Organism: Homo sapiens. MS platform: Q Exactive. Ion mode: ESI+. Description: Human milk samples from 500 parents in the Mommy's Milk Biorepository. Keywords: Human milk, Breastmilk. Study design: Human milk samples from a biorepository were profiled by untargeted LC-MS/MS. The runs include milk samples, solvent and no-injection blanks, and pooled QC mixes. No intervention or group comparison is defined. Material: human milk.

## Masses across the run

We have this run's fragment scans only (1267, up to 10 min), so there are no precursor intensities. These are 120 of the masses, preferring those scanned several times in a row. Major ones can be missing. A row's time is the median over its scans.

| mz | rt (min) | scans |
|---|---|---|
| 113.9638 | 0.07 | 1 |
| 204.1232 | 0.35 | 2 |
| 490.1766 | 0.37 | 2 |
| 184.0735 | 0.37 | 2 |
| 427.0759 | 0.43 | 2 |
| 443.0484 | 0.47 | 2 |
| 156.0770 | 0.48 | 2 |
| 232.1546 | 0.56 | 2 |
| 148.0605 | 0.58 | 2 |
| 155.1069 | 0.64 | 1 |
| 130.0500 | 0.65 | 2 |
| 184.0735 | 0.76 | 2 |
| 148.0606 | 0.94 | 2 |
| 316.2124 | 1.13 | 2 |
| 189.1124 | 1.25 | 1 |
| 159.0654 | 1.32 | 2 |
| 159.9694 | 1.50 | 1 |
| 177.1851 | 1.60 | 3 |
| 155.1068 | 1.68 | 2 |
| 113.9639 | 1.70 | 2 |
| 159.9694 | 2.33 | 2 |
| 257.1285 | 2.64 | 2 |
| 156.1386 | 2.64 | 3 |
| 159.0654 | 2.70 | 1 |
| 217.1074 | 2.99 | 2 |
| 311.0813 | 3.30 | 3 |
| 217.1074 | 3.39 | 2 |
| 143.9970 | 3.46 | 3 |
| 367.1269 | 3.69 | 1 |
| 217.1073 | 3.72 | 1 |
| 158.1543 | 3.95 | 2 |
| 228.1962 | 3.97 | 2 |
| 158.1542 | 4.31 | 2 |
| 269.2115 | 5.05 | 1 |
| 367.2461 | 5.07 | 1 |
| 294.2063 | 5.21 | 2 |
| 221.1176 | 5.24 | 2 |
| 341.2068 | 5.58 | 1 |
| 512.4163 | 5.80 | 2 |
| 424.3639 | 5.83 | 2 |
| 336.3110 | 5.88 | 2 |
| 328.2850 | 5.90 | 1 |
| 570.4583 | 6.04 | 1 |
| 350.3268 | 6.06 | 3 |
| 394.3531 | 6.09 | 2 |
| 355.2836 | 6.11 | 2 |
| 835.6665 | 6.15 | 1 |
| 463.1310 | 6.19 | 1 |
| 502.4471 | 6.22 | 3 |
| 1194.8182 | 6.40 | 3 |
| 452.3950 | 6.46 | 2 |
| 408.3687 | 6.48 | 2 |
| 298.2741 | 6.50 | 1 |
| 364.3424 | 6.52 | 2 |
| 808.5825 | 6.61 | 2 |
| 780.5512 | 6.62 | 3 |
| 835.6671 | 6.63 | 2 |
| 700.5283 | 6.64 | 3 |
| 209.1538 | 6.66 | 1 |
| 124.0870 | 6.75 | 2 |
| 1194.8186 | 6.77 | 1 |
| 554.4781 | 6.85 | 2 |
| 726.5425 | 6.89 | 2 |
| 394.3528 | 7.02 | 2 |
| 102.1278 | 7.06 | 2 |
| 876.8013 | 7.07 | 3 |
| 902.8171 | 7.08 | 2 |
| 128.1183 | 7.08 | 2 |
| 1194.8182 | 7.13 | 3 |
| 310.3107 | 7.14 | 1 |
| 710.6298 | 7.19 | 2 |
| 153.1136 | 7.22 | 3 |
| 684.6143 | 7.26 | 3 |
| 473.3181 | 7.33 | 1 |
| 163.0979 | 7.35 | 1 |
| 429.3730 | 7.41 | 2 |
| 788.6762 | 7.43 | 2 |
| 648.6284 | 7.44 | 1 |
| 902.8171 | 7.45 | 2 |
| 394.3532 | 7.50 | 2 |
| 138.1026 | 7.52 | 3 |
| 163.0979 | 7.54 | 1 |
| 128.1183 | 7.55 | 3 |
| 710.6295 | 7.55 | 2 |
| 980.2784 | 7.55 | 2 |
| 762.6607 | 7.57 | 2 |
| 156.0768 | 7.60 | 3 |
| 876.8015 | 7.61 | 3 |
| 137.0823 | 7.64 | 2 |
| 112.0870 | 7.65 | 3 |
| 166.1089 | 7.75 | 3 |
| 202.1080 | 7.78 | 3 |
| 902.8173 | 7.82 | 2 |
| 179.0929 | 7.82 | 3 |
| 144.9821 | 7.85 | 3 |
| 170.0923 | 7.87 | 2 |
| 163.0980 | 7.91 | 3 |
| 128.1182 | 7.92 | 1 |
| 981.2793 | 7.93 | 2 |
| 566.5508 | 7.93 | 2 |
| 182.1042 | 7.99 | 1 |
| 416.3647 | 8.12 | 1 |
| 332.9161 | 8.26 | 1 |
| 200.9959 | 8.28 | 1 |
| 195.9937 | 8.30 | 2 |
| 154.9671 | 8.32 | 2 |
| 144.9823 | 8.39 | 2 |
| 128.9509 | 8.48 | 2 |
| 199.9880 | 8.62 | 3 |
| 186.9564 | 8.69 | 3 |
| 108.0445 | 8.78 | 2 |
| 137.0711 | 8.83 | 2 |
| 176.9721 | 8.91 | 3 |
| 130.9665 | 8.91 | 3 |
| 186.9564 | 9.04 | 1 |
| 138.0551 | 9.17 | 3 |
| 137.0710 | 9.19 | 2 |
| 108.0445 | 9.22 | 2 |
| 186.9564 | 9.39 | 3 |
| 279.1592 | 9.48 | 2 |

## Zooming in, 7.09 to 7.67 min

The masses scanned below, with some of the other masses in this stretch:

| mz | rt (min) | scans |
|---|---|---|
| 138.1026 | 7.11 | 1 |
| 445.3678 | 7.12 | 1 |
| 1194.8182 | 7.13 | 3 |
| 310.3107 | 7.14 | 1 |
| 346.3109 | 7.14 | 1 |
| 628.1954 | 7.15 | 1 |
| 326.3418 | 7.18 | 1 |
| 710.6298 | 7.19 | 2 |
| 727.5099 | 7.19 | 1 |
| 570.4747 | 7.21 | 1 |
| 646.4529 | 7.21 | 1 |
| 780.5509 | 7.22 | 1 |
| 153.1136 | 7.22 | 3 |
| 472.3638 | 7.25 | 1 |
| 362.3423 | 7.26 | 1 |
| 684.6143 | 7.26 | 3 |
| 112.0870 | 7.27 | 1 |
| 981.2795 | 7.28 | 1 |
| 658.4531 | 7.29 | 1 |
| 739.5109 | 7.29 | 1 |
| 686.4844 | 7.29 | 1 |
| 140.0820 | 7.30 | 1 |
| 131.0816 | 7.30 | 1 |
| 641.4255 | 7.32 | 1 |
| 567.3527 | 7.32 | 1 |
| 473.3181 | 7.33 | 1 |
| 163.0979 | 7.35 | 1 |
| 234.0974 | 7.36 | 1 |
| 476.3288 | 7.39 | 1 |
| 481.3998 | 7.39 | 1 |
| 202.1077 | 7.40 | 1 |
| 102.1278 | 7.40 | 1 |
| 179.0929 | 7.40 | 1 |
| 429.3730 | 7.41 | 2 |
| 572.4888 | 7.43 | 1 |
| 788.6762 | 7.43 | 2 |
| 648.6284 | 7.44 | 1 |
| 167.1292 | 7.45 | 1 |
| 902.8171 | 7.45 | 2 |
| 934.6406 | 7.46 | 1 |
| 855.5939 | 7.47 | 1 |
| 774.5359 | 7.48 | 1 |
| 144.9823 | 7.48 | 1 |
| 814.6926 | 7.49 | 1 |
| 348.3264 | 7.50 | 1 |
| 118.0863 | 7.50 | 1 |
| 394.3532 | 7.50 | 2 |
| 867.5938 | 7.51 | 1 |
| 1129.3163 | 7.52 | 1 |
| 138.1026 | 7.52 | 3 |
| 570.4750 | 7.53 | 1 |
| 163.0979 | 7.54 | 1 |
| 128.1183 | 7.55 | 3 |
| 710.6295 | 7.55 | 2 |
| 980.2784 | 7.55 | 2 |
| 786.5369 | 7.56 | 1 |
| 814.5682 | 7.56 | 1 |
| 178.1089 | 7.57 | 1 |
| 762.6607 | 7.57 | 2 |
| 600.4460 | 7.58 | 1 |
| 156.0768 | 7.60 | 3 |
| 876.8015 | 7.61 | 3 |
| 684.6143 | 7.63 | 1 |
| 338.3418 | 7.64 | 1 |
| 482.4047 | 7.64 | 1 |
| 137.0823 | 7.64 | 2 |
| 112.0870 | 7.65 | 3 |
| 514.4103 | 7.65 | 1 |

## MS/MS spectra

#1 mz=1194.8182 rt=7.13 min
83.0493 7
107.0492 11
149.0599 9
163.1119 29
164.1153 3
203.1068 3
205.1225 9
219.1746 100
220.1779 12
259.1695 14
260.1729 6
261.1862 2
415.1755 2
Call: [M+NH4]+ of C73H108O12, probably Antioxidant 1010, CC(C)(C)c1cc(CCC(=O)OCC(COC(=O)CCc2cc(C(C)(C)C)c(O)c(C(C)(C)C)c2)(COC(=O)CCc2cc(C(C)(C)C)c(O)c(C(C)(C)C)c2)COC(=O)CCc2cc(C(C)(C)C)c(O)c(C(C)(C)C)c2)cc(C(C)(C)C)c1O.
Chance of each structure for C73H108O12 [M+NH4]+: Antioxidant 1010, CC(C)(C)c1cc(CCC(=O)OCC(COC(=O)CCc2cc(C(C)(C)C)c(O)c(C(C)(C)C)c2)(COC(=O)CCc2cc(C(C)(C)C)c(O)c(C(C)(C)C)c2)COC(=O)CCc2cc(C(C)(C)C)c(O)c(C(C)(C)C)c2)cc(C(C)(C)C)c1O, p=0.73; other, p=0.27

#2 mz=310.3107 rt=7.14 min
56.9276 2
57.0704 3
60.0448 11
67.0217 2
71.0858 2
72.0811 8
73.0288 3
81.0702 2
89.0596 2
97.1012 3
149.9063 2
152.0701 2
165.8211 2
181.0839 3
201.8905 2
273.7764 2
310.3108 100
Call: Ion C20H40NO+, likely [M+H]+ of C20H39NO; structure open.
Chance of each structure for C20H39NO [M+H]+: 1-Hexadecanoylpyrrolidine, CCCCCCCCCCCCCCCC(=O)N1CCCC1, p=0.32; other, p=0.68

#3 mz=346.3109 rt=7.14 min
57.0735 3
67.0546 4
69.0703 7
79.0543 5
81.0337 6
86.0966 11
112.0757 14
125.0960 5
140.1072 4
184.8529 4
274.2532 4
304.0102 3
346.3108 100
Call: A weak lead: FA 18:3 amide of piperidine, C23H39NO, [M+H]+.

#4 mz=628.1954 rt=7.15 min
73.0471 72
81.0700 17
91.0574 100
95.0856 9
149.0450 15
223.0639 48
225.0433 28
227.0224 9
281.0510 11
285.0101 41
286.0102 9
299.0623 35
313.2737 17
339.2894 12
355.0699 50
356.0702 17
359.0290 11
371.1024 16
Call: Fragments with one fitting formula: 149.0450 C5H9O5+, 95.0856 C7H11+, 81.0700 C6H9+. Formula: undetermined. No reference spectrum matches.

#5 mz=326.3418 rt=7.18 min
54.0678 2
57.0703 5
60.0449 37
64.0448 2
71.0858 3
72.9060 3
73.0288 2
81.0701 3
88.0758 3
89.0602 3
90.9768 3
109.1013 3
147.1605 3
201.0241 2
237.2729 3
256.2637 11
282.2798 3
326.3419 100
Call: Likely amylamine-C16:0, CCCCCCCCCCCCCCCC(=O)NCCCCC or a close isomer (C21H43NO, [M+H]+).

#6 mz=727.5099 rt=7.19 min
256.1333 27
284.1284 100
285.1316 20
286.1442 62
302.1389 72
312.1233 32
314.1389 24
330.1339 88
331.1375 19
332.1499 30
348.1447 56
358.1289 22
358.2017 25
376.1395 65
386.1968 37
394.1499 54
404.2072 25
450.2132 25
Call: Formula: undetermined. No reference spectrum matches.

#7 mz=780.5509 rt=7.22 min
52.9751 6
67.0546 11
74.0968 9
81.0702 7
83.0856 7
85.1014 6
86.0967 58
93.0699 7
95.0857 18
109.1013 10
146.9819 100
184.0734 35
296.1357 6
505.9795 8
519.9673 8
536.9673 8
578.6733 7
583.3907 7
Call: Ion formula probably C42H80NNaO8P+. Likely class: Glycerophospholipids.

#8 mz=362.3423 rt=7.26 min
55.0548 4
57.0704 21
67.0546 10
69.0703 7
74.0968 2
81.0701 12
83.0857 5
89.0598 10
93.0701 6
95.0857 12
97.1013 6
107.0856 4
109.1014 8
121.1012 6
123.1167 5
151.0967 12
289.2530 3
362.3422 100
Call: Ion C24H44NO+, likely [M+H]+ of C24H43NO; structure open.

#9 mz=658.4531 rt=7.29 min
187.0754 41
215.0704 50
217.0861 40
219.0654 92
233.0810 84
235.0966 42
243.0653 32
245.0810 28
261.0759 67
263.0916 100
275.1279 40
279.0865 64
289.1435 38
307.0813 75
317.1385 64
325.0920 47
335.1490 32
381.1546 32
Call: Formula: undetermined. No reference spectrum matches.

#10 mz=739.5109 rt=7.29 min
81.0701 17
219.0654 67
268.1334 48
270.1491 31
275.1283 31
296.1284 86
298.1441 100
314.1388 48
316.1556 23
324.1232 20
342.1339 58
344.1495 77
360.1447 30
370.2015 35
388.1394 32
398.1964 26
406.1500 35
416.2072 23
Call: Fragments with one fitting formula: 81.0701 C6H9+. Candidate ion formulas, none certain: C40H71N2O10+ 0.71. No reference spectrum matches.

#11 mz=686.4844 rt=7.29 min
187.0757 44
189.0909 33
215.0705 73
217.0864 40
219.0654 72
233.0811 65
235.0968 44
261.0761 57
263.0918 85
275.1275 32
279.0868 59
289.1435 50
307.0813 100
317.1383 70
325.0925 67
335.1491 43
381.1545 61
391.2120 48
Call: Ion formula probably C37H68NO10+. A better scan would help confirm this.

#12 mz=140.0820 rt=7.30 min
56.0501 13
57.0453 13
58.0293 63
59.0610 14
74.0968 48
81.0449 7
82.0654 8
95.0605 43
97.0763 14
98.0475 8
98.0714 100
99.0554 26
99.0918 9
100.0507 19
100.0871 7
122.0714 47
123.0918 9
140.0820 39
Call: Neutral losses: H2O to 122.0714, C2H2O to 98.0714, HNCO to 97.0763, CH3NO to 95.0605. Ion C6H10N3O+, likely [M+H]+ of C6H9N3O; structure open.

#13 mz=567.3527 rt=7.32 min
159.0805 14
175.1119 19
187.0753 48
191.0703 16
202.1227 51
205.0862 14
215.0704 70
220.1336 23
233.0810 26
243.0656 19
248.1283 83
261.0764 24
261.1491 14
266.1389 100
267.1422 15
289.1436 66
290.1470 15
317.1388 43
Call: Formula: undetermined. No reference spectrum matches.

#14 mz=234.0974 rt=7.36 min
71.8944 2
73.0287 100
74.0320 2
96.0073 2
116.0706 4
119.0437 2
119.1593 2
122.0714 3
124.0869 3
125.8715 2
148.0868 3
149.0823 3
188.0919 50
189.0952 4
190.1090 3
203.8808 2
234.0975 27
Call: Neutral losses: CH2O2 to 188.0919. Ion C9H16NO6+, likely [M+H]+ of C9H15NO6; structure open. Likely class: Carboxylic acids and derivatives. A better scan would help confirm this.
Chance of each structure for C9H15NO6 [M+H]+: 2-[bis(2-formyloxyethyl)amino]ethyl formate, O=COCCN(CCOC=O)CCOC=O, p=0.41; 3-[bis(2-formyloxyethyl)amino]propanoic acid, O=COCCN(CCOC=O)CCC(=O)O, p=0.04; other, p=0.55

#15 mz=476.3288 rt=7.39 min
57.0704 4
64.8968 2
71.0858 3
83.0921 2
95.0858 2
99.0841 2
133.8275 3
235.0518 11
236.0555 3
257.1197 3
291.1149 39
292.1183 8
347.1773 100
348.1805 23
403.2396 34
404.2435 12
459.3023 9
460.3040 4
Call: Tentatively bis(2,4-ditert-butylphenyl) hydrogen phosphite, CC(C)(C)c1ccc(OP(O)Oc2ccc(C(C)(C)C)cc2C(C)(C)C)c(C(C)(C)C)c1 (C28H43O3P, [M+NH4]+).
Chance of each structure for C28H43O3P [M+NH4]+: bis(2,4-ditert-butylphenyl) hydrogen phosphite, CC(C)(C)c1ccc(OP(O)Oc2ccc(C(C)(C)C)cc2C(C)(C)C)c(C(C)(C)C)c1, p=0.59; other, p=0.41

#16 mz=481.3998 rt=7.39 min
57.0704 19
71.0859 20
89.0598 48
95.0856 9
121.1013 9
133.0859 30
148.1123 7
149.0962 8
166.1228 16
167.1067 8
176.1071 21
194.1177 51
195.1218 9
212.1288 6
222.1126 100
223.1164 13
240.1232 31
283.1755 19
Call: Ion C28H53N2O4+, likely [M+NH4]+ of C28H49NO4; structure open.

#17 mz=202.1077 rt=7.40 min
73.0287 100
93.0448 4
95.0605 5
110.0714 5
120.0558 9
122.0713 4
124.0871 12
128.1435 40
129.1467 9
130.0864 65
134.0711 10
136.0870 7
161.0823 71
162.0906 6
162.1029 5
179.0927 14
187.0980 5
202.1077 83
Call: Composition C9H16NO4+; not identified further. A better scan would help confirm this.

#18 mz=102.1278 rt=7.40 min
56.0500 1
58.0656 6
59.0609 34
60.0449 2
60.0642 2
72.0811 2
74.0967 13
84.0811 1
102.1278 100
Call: Neutral losses: C2H4 to 74.0967. Composition C6H16N+; not identified further.

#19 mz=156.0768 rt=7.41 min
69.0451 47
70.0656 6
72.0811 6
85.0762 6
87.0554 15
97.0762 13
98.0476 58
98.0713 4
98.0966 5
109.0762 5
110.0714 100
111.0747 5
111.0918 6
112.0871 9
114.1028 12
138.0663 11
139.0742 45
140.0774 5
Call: Neutral losses: H2O to 138.0663, CH2O2 to 110.0714. [M+H]+ of C6H9N3O2, probably histidine, NC(Cc1c[nH]cn1)C(=O)O.
Chance of each structure for C6H9N3O2 [M+H]+: histidine, NC(Cc1c[nH]cn1)C(=O)O, p=0.77; other, p=0.23

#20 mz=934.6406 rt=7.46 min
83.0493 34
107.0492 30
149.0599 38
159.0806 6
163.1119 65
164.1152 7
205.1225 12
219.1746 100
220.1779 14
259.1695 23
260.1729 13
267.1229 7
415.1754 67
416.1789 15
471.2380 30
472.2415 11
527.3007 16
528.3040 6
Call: Tentatively CC(C)(C)c1cc(CCC(=O)OCC(CO)(COC(=O)CCc2cc(C(C)(C)C)c(O)c(C(C)(C)C)c2)COC(=O)CCc2cc(C(C)(C)C)c(O)c(C(C)(C)C)c2)cc(C(C)(C)C)c1O (C56H84O10, [M+NH4]+).
Chance of each structure for C56H84O10 [M+NH4]+: CC(C)(C)c1cc(CCC(=O)OCC(CO)(COC(=O)CCc2cc(C(C)(C)C)c(O)c(C(C)(C)C)c2)COC(=O)CCc2cc(C(C)(C)C)c(O)c(C(C)(C)C)c2)cc(C(C)(C)C)c1O, p=0.68; other, p=0.32

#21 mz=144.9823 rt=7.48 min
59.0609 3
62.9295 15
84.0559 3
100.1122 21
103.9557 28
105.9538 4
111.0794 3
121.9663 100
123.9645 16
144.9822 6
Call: Likely inorganic or metal-containing ion.

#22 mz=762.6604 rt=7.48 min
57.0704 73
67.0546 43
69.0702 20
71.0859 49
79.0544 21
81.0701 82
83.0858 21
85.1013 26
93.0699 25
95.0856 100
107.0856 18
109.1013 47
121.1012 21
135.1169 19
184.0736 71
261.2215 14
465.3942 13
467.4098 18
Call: Fragments with one fitting formula: 109.1013 C8H13+, 95.0856 C7H11+, 81.0701 C6H9+, 71.0859 C5H11+, 57.0704 C4H9+. Formula: undetermined. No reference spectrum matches.

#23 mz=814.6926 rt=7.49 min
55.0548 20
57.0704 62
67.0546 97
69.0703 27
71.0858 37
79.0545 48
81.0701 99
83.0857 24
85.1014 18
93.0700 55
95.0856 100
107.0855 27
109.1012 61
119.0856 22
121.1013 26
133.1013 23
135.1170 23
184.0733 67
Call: Fragments with one fitting formula: 109.1012 C8H13+, 95.0856 C7H11+, 81.0701 C6H9+, 67.0546 C5H7+, 57.0704 C4H9+. Formula: undetermined. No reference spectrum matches. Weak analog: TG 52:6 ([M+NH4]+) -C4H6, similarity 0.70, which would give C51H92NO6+.

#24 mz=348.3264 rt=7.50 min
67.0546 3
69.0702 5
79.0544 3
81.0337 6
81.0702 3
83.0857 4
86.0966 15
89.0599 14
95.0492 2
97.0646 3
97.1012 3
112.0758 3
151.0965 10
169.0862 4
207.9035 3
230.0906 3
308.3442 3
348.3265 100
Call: Ion formula probably C23H42NO+.

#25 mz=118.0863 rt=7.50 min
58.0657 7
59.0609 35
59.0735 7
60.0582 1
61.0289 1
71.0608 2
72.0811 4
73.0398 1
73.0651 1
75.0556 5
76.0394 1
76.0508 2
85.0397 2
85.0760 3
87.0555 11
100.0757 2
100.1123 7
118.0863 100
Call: Neutral losses: CH2O2 to 72.0811, C2H4O2 to 58.0657. Composition C5H12NO2+; not identified further.

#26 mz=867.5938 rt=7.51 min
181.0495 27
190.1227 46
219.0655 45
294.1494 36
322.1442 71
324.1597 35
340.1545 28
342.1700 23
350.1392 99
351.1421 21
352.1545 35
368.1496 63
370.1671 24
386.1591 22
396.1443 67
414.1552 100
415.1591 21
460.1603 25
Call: Formula: undetermined. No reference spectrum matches.

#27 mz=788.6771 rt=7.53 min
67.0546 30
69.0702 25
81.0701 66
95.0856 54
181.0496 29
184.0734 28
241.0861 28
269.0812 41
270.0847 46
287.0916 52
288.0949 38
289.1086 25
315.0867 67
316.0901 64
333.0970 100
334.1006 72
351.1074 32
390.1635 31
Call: Ion formula probably C49H90NO6+.

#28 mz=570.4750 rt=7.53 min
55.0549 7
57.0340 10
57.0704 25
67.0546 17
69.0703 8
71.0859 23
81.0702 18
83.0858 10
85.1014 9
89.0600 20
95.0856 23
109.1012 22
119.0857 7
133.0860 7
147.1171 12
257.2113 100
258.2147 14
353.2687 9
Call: Ion formula probably C33H64NO6+.

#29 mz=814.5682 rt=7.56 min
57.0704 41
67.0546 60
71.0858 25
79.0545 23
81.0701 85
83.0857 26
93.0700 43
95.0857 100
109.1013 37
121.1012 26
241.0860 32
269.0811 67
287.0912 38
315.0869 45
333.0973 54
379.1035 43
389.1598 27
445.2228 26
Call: Fragments with one fitting formula: 95.0857 C7H11+, 93.0700 C7H9+, 81.0701 C6H9+, 67.0546 C5H7+, 57.0704 C4H9+. Formula: undetermined. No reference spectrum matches.

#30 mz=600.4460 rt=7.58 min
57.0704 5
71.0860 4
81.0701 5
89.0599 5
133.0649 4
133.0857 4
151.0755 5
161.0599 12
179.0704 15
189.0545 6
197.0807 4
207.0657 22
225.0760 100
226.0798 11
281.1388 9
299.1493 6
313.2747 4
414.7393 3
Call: Ion C33H62NO8+, likely [M+NH4]+ of C33H58O8; structure open. Likely class: Carboxylic acids and derivatives.

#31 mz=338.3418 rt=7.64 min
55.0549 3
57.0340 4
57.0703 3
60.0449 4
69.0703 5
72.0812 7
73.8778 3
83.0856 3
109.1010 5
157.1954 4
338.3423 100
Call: Composition C22H44NO+; not identified further.

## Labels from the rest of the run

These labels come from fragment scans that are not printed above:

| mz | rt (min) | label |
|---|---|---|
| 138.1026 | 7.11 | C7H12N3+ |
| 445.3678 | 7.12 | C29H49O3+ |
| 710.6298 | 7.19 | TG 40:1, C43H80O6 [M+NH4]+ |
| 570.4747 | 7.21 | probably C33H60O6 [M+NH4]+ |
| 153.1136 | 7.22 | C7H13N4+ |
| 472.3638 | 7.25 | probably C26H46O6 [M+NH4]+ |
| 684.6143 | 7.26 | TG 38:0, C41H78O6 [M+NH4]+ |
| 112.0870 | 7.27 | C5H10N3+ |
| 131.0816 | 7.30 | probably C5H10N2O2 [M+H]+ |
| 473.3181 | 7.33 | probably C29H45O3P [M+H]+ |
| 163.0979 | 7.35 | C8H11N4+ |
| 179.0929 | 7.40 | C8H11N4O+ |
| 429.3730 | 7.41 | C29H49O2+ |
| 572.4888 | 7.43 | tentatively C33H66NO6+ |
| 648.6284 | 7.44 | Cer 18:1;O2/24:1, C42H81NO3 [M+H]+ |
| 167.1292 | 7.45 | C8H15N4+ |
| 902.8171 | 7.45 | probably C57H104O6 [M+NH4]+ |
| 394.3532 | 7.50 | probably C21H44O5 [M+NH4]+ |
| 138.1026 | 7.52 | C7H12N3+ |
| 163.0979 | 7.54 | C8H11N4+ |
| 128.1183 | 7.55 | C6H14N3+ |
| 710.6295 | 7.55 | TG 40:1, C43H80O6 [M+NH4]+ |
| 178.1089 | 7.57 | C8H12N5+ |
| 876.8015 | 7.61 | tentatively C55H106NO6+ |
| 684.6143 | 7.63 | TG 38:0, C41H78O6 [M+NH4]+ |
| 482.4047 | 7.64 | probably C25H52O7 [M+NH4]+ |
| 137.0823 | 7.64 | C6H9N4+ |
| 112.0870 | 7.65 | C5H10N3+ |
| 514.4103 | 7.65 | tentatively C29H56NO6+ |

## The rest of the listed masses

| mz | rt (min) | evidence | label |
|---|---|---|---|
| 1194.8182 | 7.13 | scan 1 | likely Antioxidant 1010, C73H108O12 [M+NH4]+, usually a lab contaminant |
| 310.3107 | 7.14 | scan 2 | probably C20H39NO [M+H]+ |
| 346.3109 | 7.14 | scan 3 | tentatively FA 18:3 amide of piperidine, C23H39NO [M+H]+ |
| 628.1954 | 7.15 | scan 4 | no label |
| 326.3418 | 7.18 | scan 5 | likely amylamine-C16:0 or an isomer, C21H43NO [M+H]+, usually a lab contaminant |
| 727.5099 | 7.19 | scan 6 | no label |
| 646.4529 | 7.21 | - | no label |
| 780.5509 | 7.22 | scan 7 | tentatively C42H80NNaO8P+ |
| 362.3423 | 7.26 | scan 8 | probably C24H43NO [M+H]+ |
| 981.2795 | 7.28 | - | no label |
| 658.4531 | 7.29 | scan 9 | no label |
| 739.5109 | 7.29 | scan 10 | no label |
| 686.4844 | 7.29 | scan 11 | tentatively C37H68NO10+ |
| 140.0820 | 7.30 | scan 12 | probably C6H9N3O [M+H]+ |
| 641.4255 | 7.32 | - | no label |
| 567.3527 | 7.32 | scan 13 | no label |
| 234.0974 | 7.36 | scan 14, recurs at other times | probably C9H15NO6 [M+H]+ (perhaps background, or a peak's tail) |
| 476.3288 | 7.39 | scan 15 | tentatively bis(2,4-ditert-butylphenyl) hydrogen phosphite, C28H43O3P [M+NH4]+, usually a lab contaminant |
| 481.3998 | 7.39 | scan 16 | probably C28H49NO4 [M+NH4]+ |
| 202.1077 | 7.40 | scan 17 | probably C9H16NO4+ |
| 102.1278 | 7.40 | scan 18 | probably C6H16N+ |
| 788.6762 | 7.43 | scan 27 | tentatively C49H90NO6+ |
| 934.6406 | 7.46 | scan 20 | tentatively CC(C)(C)c1cc(CCC(=O)OCC(CO)(COC(=O)CCc2cc(C(C)(C)C)c(O)c(C(C)(C)C)c2)COC(=O)CCc2cc(C(C)(C)C)c(O)c(C(C)(C)C)c2)cc(C(C)(C)C)c1O, C56H84O10 [M+NH4]+, usually a lab contaminant |
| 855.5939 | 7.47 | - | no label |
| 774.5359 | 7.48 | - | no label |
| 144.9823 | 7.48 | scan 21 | probably an inorganic or metal-containing ion |
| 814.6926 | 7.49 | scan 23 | no label |
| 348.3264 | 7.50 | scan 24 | tentatively C23H42NO+ |
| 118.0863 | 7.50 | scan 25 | probably C5H12NO2+ |
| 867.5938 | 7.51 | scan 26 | no label |
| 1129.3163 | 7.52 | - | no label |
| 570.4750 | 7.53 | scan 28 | tentatively C33H64NO6+ |
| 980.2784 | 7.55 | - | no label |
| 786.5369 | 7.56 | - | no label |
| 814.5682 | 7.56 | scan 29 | no label |
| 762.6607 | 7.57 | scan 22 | no label |
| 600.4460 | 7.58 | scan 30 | probably C33H58O8 [M+NH4]+ |
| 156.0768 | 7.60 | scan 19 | likely histidine, C6H9N3O2 [M+H]+ |
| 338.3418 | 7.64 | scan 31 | C22H44NO+ |